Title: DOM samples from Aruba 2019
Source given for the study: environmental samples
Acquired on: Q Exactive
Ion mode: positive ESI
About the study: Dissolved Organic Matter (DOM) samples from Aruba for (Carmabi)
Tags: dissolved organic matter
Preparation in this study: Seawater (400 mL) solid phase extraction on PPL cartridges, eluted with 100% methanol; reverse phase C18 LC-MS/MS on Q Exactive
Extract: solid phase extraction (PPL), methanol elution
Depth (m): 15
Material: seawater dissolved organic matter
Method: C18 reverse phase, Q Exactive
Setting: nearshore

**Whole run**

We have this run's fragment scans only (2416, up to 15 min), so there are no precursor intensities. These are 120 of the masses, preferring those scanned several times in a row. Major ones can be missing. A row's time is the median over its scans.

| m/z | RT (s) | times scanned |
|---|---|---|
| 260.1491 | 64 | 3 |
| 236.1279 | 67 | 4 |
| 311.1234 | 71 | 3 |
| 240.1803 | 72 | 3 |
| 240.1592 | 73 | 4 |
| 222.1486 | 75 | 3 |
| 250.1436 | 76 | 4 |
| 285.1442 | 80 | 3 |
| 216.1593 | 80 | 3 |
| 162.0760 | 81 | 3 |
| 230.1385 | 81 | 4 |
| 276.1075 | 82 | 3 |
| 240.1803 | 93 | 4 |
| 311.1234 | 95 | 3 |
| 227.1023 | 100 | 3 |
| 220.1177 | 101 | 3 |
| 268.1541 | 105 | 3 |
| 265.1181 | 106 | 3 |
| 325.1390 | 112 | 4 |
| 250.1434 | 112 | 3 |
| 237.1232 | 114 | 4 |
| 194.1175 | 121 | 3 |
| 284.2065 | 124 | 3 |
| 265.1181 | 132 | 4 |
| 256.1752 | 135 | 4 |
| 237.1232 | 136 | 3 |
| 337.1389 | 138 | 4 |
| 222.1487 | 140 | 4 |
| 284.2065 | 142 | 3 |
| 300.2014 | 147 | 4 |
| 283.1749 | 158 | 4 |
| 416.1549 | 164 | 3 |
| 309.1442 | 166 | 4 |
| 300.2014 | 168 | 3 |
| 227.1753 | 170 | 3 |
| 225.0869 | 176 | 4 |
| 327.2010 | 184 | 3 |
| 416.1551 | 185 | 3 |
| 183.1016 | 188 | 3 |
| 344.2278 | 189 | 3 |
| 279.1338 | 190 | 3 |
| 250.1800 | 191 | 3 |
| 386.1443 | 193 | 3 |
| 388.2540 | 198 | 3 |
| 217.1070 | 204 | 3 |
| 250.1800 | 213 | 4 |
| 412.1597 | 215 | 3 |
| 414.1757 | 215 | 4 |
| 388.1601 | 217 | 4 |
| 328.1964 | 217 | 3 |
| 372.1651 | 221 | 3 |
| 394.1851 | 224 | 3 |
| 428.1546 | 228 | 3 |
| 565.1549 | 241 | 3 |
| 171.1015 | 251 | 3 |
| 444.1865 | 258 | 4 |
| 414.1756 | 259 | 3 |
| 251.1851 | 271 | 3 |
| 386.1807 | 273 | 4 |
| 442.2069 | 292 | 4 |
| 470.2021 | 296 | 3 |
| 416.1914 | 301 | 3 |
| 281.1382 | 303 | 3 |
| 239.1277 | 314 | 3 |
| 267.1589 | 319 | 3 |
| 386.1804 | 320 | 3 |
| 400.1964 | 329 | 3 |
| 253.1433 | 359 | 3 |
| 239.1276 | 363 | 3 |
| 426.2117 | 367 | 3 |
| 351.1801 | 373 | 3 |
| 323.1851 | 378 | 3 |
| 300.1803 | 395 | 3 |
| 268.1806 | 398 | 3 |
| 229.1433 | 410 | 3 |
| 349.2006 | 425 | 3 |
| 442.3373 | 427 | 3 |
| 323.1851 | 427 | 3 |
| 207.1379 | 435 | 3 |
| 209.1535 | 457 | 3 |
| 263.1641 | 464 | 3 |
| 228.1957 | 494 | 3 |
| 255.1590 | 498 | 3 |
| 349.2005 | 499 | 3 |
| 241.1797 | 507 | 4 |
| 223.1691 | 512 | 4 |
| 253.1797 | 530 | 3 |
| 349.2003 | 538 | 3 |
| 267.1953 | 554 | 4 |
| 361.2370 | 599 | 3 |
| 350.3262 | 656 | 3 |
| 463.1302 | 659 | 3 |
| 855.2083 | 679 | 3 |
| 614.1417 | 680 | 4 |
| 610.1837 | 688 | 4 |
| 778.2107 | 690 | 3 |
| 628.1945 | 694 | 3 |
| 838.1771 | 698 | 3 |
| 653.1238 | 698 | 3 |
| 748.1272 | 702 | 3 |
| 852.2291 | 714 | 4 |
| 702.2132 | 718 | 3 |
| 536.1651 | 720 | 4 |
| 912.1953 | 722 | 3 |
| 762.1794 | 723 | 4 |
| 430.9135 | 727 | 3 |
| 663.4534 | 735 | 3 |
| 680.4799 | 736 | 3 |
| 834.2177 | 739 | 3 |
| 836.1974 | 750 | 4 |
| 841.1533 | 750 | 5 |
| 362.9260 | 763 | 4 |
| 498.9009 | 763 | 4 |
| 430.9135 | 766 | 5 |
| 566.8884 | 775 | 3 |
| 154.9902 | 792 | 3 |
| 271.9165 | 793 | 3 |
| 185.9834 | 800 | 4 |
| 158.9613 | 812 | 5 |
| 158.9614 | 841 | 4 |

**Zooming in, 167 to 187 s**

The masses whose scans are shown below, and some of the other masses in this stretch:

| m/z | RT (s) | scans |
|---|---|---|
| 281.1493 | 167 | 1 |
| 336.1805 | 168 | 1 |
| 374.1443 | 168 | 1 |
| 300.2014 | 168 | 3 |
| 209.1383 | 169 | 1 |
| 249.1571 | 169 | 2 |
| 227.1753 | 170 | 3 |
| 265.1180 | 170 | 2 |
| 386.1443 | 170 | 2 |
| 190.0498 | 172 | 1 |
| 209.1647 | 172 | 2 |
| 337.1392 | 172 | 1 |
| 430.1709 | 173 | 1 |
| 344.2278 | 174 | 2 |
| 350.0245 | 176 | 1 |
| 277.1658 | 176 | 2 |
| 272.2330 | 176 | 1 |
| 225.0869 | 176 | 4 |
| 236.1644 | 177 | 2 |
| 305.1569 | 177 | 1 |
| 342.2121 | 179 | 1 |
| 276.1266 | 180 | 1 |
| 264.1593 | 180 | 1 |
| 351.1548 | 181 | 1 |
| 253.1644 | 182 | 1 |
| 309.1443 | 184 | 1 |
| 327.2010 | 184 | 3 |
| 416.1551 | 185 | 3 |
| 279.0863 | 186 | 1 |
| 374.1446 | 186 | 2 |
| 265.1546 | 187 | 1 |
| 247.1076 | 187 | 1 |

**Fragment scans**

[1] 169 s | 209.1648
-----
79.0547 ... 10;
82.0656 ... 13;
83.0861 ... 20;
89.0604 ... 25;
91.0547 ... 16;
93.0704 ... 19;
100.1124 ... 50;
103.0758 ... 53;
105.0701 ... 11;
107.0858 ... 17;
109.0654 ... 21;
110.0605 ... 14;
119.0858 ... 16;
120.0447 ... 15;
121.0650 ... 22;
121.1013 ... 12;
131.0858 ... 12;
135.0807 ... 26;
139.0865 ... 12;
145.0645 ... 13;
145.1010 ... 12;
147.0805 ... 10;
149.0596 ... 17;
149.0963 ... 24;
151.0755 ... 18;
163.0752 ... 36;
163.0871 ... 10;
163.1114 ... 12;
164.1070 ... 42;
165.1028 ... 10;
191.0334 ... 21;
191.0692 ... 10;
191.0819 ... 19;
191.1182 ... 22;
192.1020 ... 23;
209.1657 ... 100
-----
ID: Composition C12H21N2O+; not identified further.
Peaks: 79.0547: C6H7+ (loss of C6H14N2O) | 82.0656: C5H8N+ (loss of C7H13NO) | 83.0861: C6H11+ (loss of C6H10N2O) | 91.0547: C7H7+ (loss of C5H14N2O) | 93.0704: C7H9+ (loss of C5H12N2O) | 100.1124: C6H14N+ (loss of C6H7NO) | 105.0701: C8H9+ (loss of C4H12N2O) | 107.0858: C8H11+ (loss of C4H10N2O) | 109.0654: C7H9O+ (loss of C5H12N2) | 110.0605: C6H8NO+ (loss of C6H13N) | 119.0858: C9H11+ (loss of C3H10N2O) | 121.0650: C8H9O+ (loss of C4H12N2) | 121.1013: C9H13+ (loss of C3H8N2O) | 131.0858: C10H11+ | 135.0807: C9H11O+ (loss of C3H10N2) | 139.0865: C7H11N2O+ (loss of C5H10) | 145.1010: C11H13+ | 149.0963: C10H13O+ (loss of C2H8N2) | 163.1114: C11H15O+ (loss of CH6N2) | 164.1070: C10H14NO+ (loss of C2H7N) | 165.1028: C9H13N2O+ (loss of C3H8) | 209.1657: C12H21N2O+ (precursor)

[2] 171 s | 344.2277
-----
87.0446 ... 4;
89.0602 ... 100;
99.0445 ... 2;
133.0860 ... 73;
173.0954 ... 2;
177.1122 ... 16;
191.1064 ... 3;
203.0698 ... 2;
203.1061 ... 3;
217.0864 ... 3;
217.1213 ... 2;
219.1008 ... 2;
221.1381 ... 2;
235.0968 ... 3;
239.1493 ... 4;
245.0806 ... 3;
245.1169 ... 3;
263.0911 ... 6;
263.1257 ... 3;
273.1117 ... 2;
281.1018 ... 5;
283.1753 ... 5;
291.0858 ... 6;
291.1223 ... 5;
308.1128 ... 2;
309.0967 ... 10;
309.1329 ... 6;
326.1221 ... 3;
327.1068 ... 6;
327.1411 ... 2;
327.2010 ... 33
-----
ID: heptaethylene glycol, OCCOCCOCCOCCOCCOCCOCCO or a close isomer (C14H30O8, [M+NH4]+).
Peaks: 87.0446: C4H7O2+ | 89.0602: C4H9O2+ | 133.0860: C6H13O3+ | 177.1122: C8H17O4+ | 283.1753: C12H27O7+ (loss of C2H7NO) | 327.2010: C14H31O8+ (loss of NH3)
Structure candidates for C14H30O8 [M+NH4]+, most likely first: heptaethylene glycol, OCCOCCOCCOCCOCCOCCOCCO 0.15 | none of these 0.85

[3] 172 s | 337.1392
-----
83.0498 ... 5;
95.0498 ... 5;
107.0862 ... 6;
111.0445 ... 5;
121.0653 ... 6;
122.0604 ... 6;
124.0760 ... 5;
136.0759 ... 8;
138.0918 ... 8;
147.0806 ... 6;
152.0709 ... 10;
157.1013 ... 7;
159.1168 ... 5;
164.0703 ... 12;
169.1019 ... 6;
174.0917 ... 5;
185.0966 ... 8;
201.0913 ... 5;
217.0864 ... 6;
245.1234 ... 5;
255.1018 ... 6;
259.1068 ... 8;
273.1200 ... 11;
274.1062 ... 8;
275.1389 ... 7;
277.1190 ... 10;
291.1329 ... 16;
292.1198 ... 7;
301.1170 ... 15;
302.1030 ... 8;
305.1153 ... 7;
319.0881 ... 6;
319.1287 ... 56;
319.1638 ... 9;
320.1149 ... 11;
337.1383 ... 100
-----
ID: Ion C16H21N2O6+, likely [M+H]+ of C16H20N2O6; structure open.
Peaks: 83.0498: C5H7O+ | 95.0498: C6H7O+ | 107.0862: C8H11+ | 111.0445: C6H7O2+ | 121.0653: C8H9O+ | 122.0604: C7H8NO+ | 124.0760: C7H10NO+ | 136.0759: C8H10NO+ | 138.0918: C8H12NO+ (loss of C8H9NO5) | 147.0806: C10H11O+ (loss of C6H10N2O5) | 152.0709: C8H10NO2+ (loss of C8H11NO4) | 157.1013: C12H13+ (loss of C4H8N2O6) | 159.1168: C12H15+ (loss of C4H6N2O6) | 164.0703: C9H10NO2+ (loss of C7H11NO4) | 169.1019: C13H13+ (loss of C3H8N2O6) | 174.0917: C11H12NO+ (loss of C5H9NO5) | 185.0966: C13H13O+ (loss of C3H8N2O5) | 201.0913: C13H13O2+ (loss of C3H8N2O4) | 217.0864: C13H13O3+ (loss of C3H8N2O3) | 275.1389: C15H19N2O3+ (loss of CH2O3) | 277.1190: C14H17N2O4+ (loss of C2H4O2) | 302.1030: C16H16NO5+ (loss of H2O + NH3) | 319.1287: C16H19N2O5+ (loss of H2O) | 337.1383: C16H21N2O6+ (precursor)

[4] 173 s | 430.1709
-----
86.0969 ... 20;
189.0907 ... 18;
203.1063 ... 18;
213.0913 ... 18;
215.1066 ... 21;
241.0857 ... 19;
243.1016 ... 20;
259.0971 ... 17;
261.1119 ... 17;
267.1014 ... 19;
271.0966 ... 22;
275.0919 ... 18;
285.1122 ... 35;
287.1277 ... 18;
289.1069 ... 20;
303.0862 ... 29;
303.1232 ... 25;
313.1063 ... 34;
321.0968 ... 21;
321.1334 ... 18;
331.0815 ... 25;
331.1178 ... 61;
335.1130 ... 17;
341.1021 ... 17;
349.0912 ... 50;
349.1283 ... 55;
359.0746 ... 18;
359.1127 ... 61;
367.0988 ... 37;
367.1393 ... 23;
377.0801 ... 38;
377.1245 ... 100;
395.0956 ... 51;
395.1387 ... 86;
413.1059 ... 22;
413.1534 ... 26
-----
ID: Ion C19H28NO10+, likely [M+NH4]+ of C19H24O10; structure open.
Peaks: 189.0907: C12H13O2+ | 203.1063: C13H15O2+ | 213.0913: C14H13O2+ | 215.1066: C14H15O2+ | 261.1119: C15H17O4+ (loss of C4H11NO6) | 267.1014: C17H15O3+ | 271.0966: C16H15O4+ | 285.1122: C17H17O4+ | 287.1277: C17H19O4+ | 289.1069: C16H17O5+ | 303.0862: C16H15O6+ | 303.1232: C17H19O5+ | 321.0968: C16H17O7+ | 321.1334: C17H21O6+ (loss of C2H7NO4) | 331.0815: C17H15O7+ | 331.1178: C18H19O6+ | 335.1130: C17H19O7+ | 341.1021: C19H17O6+ | 349.1283: C18H21O7+ | 359.1127: C19H19O7+ | 367.1393: C18H23O8+ (loss of CH5NO2) | 377.1245: C19H21O8+ (loss of 2 H2O + NH3)

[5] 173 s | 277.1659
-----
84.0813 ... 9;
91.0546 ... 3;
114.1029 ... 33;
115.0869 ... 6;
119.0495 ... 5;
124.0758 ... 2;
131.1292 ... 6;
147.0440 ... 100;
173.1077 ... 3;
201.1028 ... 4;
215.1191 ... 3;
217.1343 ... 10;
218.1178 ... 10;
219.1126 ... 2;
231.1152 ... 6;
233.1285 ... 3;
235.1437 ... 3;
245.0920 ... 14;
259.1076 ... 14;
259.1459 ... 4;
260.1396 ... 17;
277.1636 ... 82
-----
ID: Formula C14H20N4O2, ion [M+H]+. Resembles Coumaroyl agmatine (NC(N)=NCCCCNC(=O)C=Cc1ccc(O)cc1) but not peak for peak; possibly an isomer.
Peaks: 91.0546: C7H7+ (loss of C7H14N4O2) | 114.1029: C5H12N3+ (loss of C9H9NO2) | 115.0869: C5H11N2O+ (loss of C9H10N2O) | 119.0495: C8H7O+ (loss of C6H14N4O) | 131.1292: C5H15N4+ (loss of C9H6O2) | 147.0440: C9H7O2+ (loss of C5H14N4) | 217.1343: C13H17N2O+ (loss of CH4N2O) | 218.1178: C13H16NO2+ (loss of CH5N3) | 219.1126: C12H15N2O2+ (loss of C2H6N2) | 235.1437: C13H19N2O2+ (loss of CH2N2) | 260.1396: C14H18N3O2+ (loss of NH3) | 277.1636: C14H21N4O2+ (precursor)

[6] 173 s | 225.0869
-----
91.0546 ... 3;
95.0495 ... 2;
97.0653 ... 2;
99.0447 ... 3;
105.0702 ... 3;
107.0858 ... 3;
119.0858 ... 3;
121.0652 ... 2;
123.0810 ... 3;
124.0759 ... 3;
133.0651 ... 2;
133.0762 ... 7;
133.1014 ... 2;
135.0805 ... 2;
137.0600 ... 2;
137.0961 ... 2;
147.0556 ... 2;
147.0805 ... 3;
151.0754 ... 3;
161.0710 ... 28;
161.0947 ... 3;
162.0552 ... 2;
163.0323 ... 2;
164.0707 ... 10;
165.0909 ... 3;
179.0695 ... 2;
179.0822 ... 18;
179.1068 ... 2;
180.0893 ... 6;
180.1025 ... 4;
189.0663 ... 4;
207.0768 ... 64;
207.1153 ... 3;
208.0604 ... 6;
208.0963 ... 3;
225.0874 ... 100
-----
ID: Ion C10H13N2O4+, likely [M+H]+ of C10H12N2O4; structure open.
Peaks: 91.0546: C7H7+ (loss of C3H6N2O4) | 105.0702: C8H9+ (loss of C2H4N2O4) | 107.0858: C8H11+ (loss of C2H2N2O4) | 119.0858: C9H11+ (loss of CH2N2O4) | 123.0810: C8H11O+ (loss of C2H2N2O3) | 124.0759: C7H10NO+ (loss of C3H3NO3) | 133.0762: C8H9N2+ (loss of C2H4O4) | 151.0754: C9H11O2+ (loss of CH2N2O2) | 161.0710: C9H9N2O+ (loss of CH2O2 + H2O) | 164.0707: C9H10NO2+ (loss of CH3NO2) | 179.0822: C9H11N2O2+ (loss of CH2O2) | 189.0663: C10H9N2O2+ (loss of 2 H2O) | 207.0768: C10H11N2O3+ (loss of H2O) | 208.0604: C10H10NO4+ (loss of NH3) | 225.0874: C10H13N2O4+ (precursor)

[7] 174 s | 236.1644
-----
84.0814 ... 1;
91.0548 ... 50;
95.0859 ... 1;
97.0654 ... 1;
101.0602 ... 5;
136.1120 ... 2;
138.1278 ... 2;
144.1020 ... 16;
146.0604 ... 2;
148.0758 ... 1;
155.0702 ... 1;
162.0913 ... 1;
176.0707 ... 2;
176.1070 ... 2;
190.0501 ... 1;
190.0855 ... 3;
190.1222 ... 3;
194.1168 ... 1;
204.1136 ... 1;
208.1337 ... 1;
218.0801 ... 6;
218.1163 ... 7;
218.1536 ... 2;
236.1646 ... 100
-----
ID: Ion C14H22NO2+, likely [M+H]+ of C14H21NO2; structure open.
Peaks: 91.0548: C7H7+ (loss of C7H15NO2) | 101.0602: C5H9O2+ (loss of C9H13N) | 136.1120: C9H14N+ (loss of C5H8O2) | 144.1020: C7H14NO2+ (loss of C7H8) | 190.1222: C12H16NO+ (loss of C2H6O) | 236.1646: C14H22NO2+ (precursor)
Structure candidates for C14H21NO2 [M+H]+, most likely first: 5-(1-phenylpropan-2-ylamino)pentanoic acid, CC(Cc1ccccc1)NCCCCC(=O)O 0.18 | 3-methyl-2-(1-phenylpropan-2-ylamino)butanoic acid, CC(Cc1ccccc1)NC(C(=O)O)C(C)C 0.04 | none of these 0.78

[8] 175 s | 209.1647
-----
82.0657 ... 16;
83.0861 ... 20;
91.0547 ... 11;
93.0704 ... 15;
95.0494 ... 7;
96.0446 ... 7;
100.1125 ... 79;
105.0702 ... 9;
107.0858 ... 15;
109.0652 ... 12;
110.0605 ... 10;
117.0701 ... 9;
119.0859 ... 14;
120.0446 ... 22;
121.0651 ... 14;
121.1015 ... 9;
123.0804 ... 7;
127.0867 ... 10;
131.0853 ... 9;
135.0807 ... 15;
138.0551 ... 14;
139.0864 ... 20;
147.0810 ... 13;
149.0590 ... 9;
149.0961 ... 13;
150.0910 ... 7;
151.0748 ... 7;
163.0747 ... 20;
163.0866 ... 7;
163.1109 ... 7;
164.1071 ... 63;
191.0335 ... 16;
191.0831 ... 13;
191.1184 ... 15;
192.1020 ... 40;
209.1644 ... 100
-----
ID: Composition C12H21N2O+; not identified further.
Peaks: 82.0657: C5H8N+ (loss of C7H13NO) | 83.0861: C6H11+ (loss of C6H10N2O) | 91.0547: C7H7+ (loss of C5H14N2O) | 93.0704: C7H9+ (loss of C5H12N2O) | 95.0494: C6H7O+ (loss of C6H14N2) | 96.0446: C5H6NO+ (loss of C7H15N) | 100.1125: C6H14N+ (loss of C6H7NO) | 105.0702: C8H9+ (loss of C4H12N2O) | 107.0858: C8H11+ (loss of C4H10N2O) | 109.0652: C7H9O+ (loss of C5H12N2) | 110.0605: C6H8NO+ (loss of C6H13N) | 117.0701: C9H9+ | 119.0859: C9H11+ (loss of C3H10N2O) | 121.0651: C8H9O+ (loss of C4H12N2) | 121.1015: C9H13+ (loss of C3H8N2O) | 123.0804: C8H11O+ (loss of C4H10N2) | 127.0867: C6H11N2O+ (loss of C6H10) | 131.0853: C10H11+ | 135.0807: C9H11O+ (loss of C3H10N2) | 139.0864: C7H11N2O+ (loss of C5H10) | 149.0961: C10H13O+ (loss of C2H8N2) | 150.0910: C9H12NO+ (loss of C3H9N) | 164.1071: C10H14NO+ (loss of C2H7N) | 209.1644: C12H21N2O+ (precursor)

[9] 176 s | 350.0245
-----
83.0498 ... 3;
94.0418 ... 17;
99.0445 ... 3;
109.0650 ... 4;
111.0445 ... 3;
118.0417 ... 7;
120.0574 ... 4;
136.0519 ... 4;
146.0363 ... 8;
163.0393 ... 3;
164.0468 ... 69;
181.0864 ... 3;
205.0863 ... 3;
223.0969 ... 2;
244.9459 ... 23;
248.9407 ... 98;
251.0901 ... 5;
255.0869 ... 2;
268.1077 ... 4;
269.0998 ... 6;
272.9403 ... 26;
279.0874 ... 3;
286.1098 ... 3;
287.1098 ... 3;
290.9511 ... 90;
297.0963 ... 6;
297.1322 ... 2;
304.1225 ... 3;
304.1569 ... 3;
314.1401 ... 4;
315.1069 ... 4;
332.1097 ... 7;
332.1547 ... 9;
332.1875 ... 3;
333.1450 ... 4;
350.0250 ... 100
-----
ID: Mass differences fit C3H9N to 290.9511. Candidate ion formulas, none certain: C16H13ClNO4S+, score 0.14.

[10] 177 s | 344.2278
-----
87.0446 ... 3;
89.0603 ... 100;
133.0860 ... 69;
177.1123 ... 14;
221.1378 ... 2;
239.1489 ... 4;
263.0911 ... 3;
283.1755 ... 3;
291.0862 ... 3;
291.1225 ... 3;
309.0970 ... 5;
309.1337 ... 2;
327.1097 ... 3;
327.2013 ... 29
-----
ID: [M+NH4]+ of C14H30O8; probably heptaethylene glycol, OCCOCCOCCOCCOCCOCCOCCO or a near isomer.
Peaks: 89.0603: C4H9O2+ | 133.0860: C6H13O3+ | 177.1123: C8H17O4+ | 327.2013: C14H31O8+ (loss of NH3)
Structure candidates for C14H30O8 [M+NH4]+, most likely first: heptaethylene glycol, OCCOCCOCCOCCOCCOCCOCCO 0.15 | none of these 0.85

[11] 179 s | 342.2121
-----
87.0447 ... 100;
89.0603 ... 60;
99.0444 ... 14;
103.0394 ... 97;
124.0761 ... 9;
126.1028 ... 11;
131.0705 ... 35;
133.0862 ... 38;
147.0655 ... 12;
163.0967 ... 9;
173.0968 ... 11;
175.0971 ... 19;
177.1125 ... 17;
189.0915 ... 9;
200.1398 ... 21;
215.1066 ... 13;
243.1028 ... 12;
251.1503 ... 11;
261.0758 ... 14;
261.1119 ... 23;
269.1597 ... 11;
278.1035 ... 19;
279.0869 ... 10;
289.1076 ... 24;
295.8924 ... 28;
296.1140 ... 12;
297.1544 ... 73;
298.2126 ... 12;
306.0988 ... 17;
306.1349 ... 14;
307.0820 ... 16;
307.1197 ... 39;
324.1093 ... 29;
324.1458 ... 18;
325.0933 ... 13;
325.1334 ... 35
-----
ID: Ion C14H32NO8+, likely [M+NH4]+ of C14H28O8; structure open.
Peaks: 87.0447: C4H7O2+ | 89.0603: C4H9O2+ | 99.0444: C5H7O2+ | 103.0394: C4H7O3+ | 131.0705: C6H11O3+ | 133.0862: C6H13O3+ | 147.0655: C6H11O4+ | 163.0967: C7H15O4+ (loss of C7H17NO4) | 173.0968: C12H13O+ | 175.0971: C8H15O4+ | 177.1125: C8H17O4+ (loss of C6H15NO4) | 251.1503: C11H23O6+ (loss of C3H9NO2) | 269.1597: C11H25O7+ (loss of C3H7NO) | 297.1544: C12H25O8+ (loss of C2H7N)

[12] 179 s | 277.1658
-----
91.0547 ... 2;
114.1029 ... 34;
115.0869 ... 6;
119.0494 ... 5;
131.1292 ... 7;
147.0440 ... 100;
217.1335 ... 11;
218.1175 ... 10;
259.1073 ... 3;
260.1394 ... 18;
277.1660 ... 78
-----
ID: Neutral formula C14H20N4O2 ([M+H]+); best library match Coumaroyl agmatine, SMILES C(=CC(=O)NCCCCN=C(N)N)c1ccc(O)cc1.
Peaks: 91.0547: C7H7+ benzyl/tropylium | 114.1029: C5H12N3+ (loss of C9H9NO2) | 115.0869: C5H11N2O+ (loss of C9H10N2O) | 119.0494: C8H7O+ (loss of C6H14N4O) | 131.1292: C5H15N4+ (loss of C9H6O2) | 147.0440: C9H7O2+ coumaroyl acylium | 217.1335: C13H17N2O+ (loss of CH4N2O) | 218.1175: C13H16NO2+ (loss of CH5N3) | 260.1394: C14H18N3O2+ (loss of NH3) | 277.1660: C14H21N4O2+ (precursor)

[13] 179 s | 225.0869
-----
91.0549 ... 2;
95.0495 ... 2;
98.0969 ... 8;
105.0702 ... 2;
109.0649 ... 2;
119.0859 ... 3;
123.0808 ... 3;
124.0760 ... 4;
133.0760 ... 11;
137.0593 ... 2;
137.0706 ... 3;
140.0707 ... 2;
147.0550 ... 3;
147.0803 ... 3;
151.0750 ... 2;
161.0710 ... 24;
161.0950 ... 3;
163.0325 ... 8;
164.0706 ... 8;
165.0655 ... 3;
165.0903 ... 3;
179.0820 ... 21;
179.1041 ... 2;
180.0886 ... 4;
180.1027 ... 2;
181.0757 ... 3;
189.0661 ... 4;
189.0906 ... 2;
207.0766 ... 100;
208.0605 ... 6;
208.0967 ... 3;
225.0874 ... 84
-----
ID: Ion C10H13N2O4+, likely [M+H]+ of C10H12N2O4; structure open.
Peaks: 133.0760: C8H9N2+ (loss of C2H4O4) | 161.0710: C9H9N2O+ (loss of CH2O2 + H2O) | 164.0706: C9H10NO2+ (loss of CH3NO2) | 179.0820: C9H11N2O2+ (loss of CH2O2) | 207.0766: C10H11N2O3+ (loss of H2O) | 208.0605: C10H10NO4+ (loss of NH3) | 225.0874: C10H13N2O4+ (precursor)

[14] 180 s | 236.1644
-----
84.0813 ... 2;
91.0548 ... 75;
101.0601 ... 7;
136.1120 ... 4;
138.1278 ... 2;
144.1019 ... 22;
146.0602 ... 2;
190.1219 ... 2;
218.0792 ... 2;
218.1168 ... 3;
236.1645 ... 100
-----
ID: Ion C14H22NO2+, likely [M]+ of C14H22NO2; structure open.
Peaks: 91.0548: C7H7+ (loss of C7H15NO2) | 101.0601: C5H9O2+ (loss of C9H13N) | 136.1120: C9H14N+ (loss of C5H8O2) | 144.1019: C7H14NO2+ (loss of C7H8) | 236.1645: C14H22NO2+ (precursor)
Structure candidates for C14H22NO2 [M]+, most likely first: C[N+](C)(CCCCC(=O)O)Cc1ccccc1 (in silico) 0.17 | none of these 0.83

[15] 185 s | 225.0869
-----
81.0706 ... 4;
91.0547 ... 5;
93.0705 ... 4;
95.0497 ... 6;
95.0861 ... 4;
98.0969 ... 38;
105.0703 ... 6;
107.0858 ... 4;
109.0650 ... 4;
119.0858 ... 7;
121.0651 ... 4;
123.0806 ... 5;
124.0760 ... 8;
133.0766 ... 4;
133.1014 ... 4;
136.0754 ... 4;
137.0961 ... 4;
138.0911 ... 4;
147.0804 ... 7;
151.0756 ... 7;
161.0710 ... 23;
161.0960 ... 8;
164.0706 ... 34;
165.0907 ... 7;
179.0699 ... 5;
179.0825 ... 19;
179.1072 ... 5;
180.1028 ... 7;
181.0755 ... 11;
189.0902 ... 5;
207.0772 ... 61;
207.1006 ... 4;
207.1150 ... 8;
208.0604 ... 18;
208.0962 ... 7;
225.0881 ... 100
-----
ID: Ion C10H13N2O4+, likely [M+H]+ of C10H12N2O4; structure open.
Peaks: 81.0706: C6H9+ (loss of C4H4N2O4) | 91.0547: C7H7+ (loss of C3H6N2O4) | 93.0705: C7H9+ (loss of C3H4N2O4) | 95.0497: C6H7O+ (loss of C4H6N2O3) | 95.0861: C7H11+ (loss of C3H2N2O4) | 105.0703: C8H9+ (loss of C2H4N2O4) | 107.0858: C8H11+ (loss of C2H2N2O4) | 109.0650: C7H9O+ (loss of C3H4N2O3) | 119.0858: C9H11+ (loss of CH2N2O4) | 121.0651: C8H9O+ (loss of C2H4N2O3) | 123.0806: C8H11O+ (loss of C2H2N2O3) | 124.0760: C7H10NO+ (loss of C3H3NO3) | 133.0766: C8H9N2+ (loss of C2H4O4) | 136.0754: C8H10NO+ (loss of C2H3NO3) | 137.0961: C9H13O+ (loss of CN2O3) | 138.0911: C8H12NO+ (loss of C2HNO3) | 151.0756: C9H11O2+ (loss of CH2N2O2) | 161.0710: C9H9N2O+ (loss of CH2O2 + H2O) | 164.0706: C9H10NO2+ (loss of CH3NO2) | 179.0825: C9H11N2O2+ (loss of CH2O2) | 207.0772: C10H11N2O3+ (loss of H2O) | 208.0604: C10H10NO4+ (loss of NH3) | 225.0881: C10H13N2O4+ (precursor)

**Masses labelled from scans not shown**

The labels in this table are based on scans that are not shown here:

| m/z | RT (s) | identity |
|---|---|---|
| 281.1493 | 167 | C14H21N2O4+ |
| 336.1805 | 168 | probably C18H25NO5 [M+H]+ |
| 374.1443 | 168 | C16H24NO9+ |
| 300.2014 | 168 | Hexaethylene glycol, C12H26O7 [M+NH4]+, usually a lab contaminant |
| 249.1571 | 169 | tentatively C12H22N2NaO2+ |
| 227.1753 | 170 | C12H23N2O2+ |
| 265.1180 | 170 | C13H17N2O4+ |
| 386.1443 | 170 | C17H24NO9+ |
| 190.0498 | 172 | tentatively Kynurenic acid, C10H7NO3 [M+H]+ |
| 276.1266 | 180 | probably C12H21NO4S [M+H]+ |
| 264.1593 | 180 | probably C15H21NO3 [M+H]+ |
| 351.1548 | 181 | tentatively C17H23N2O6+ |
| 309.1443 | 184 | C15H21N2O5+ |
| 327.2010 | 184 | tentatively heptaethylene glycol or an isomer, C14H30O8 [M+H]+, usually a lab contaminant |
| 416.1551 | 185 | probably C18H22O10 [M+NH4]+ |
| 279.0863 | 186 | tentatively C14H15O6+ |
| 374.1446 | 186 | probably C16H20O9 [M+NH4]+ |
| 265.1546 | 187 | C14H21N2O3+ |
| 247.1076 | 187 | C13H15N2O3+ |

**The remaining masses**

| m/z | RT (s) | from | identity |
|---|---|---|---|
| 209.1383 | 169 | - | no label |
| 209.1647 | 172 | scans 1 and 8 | C12H21N2O+ |
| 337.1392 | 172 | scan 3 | probably C16H20N2O6 [M+H]+ |
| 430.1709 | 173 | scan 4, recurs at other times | probably C19H24O10 [M+NH4]+ (perhaps background, or a peak's tail) |
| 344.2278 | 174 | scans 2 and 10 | heptaethylene glycol or an isomer, C14H30O8 [M+NH4]+, usually a lab contaminant |
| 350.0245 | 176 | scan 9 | no label |
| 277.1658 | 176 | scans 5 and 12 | putatively Coumaroyl agmatine, C14H20N4O2 [M+H]+ |
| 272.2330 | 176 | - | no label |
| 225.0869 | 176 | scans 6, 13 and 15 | probably C10H12N2O4 [M+H]+ |
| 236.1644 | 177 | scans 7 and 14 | probably C14H21NO2 [M+H]+ |
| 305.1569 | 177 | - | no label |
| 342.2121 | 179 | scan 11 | probably C14H28O8 [M+NH4]+ |
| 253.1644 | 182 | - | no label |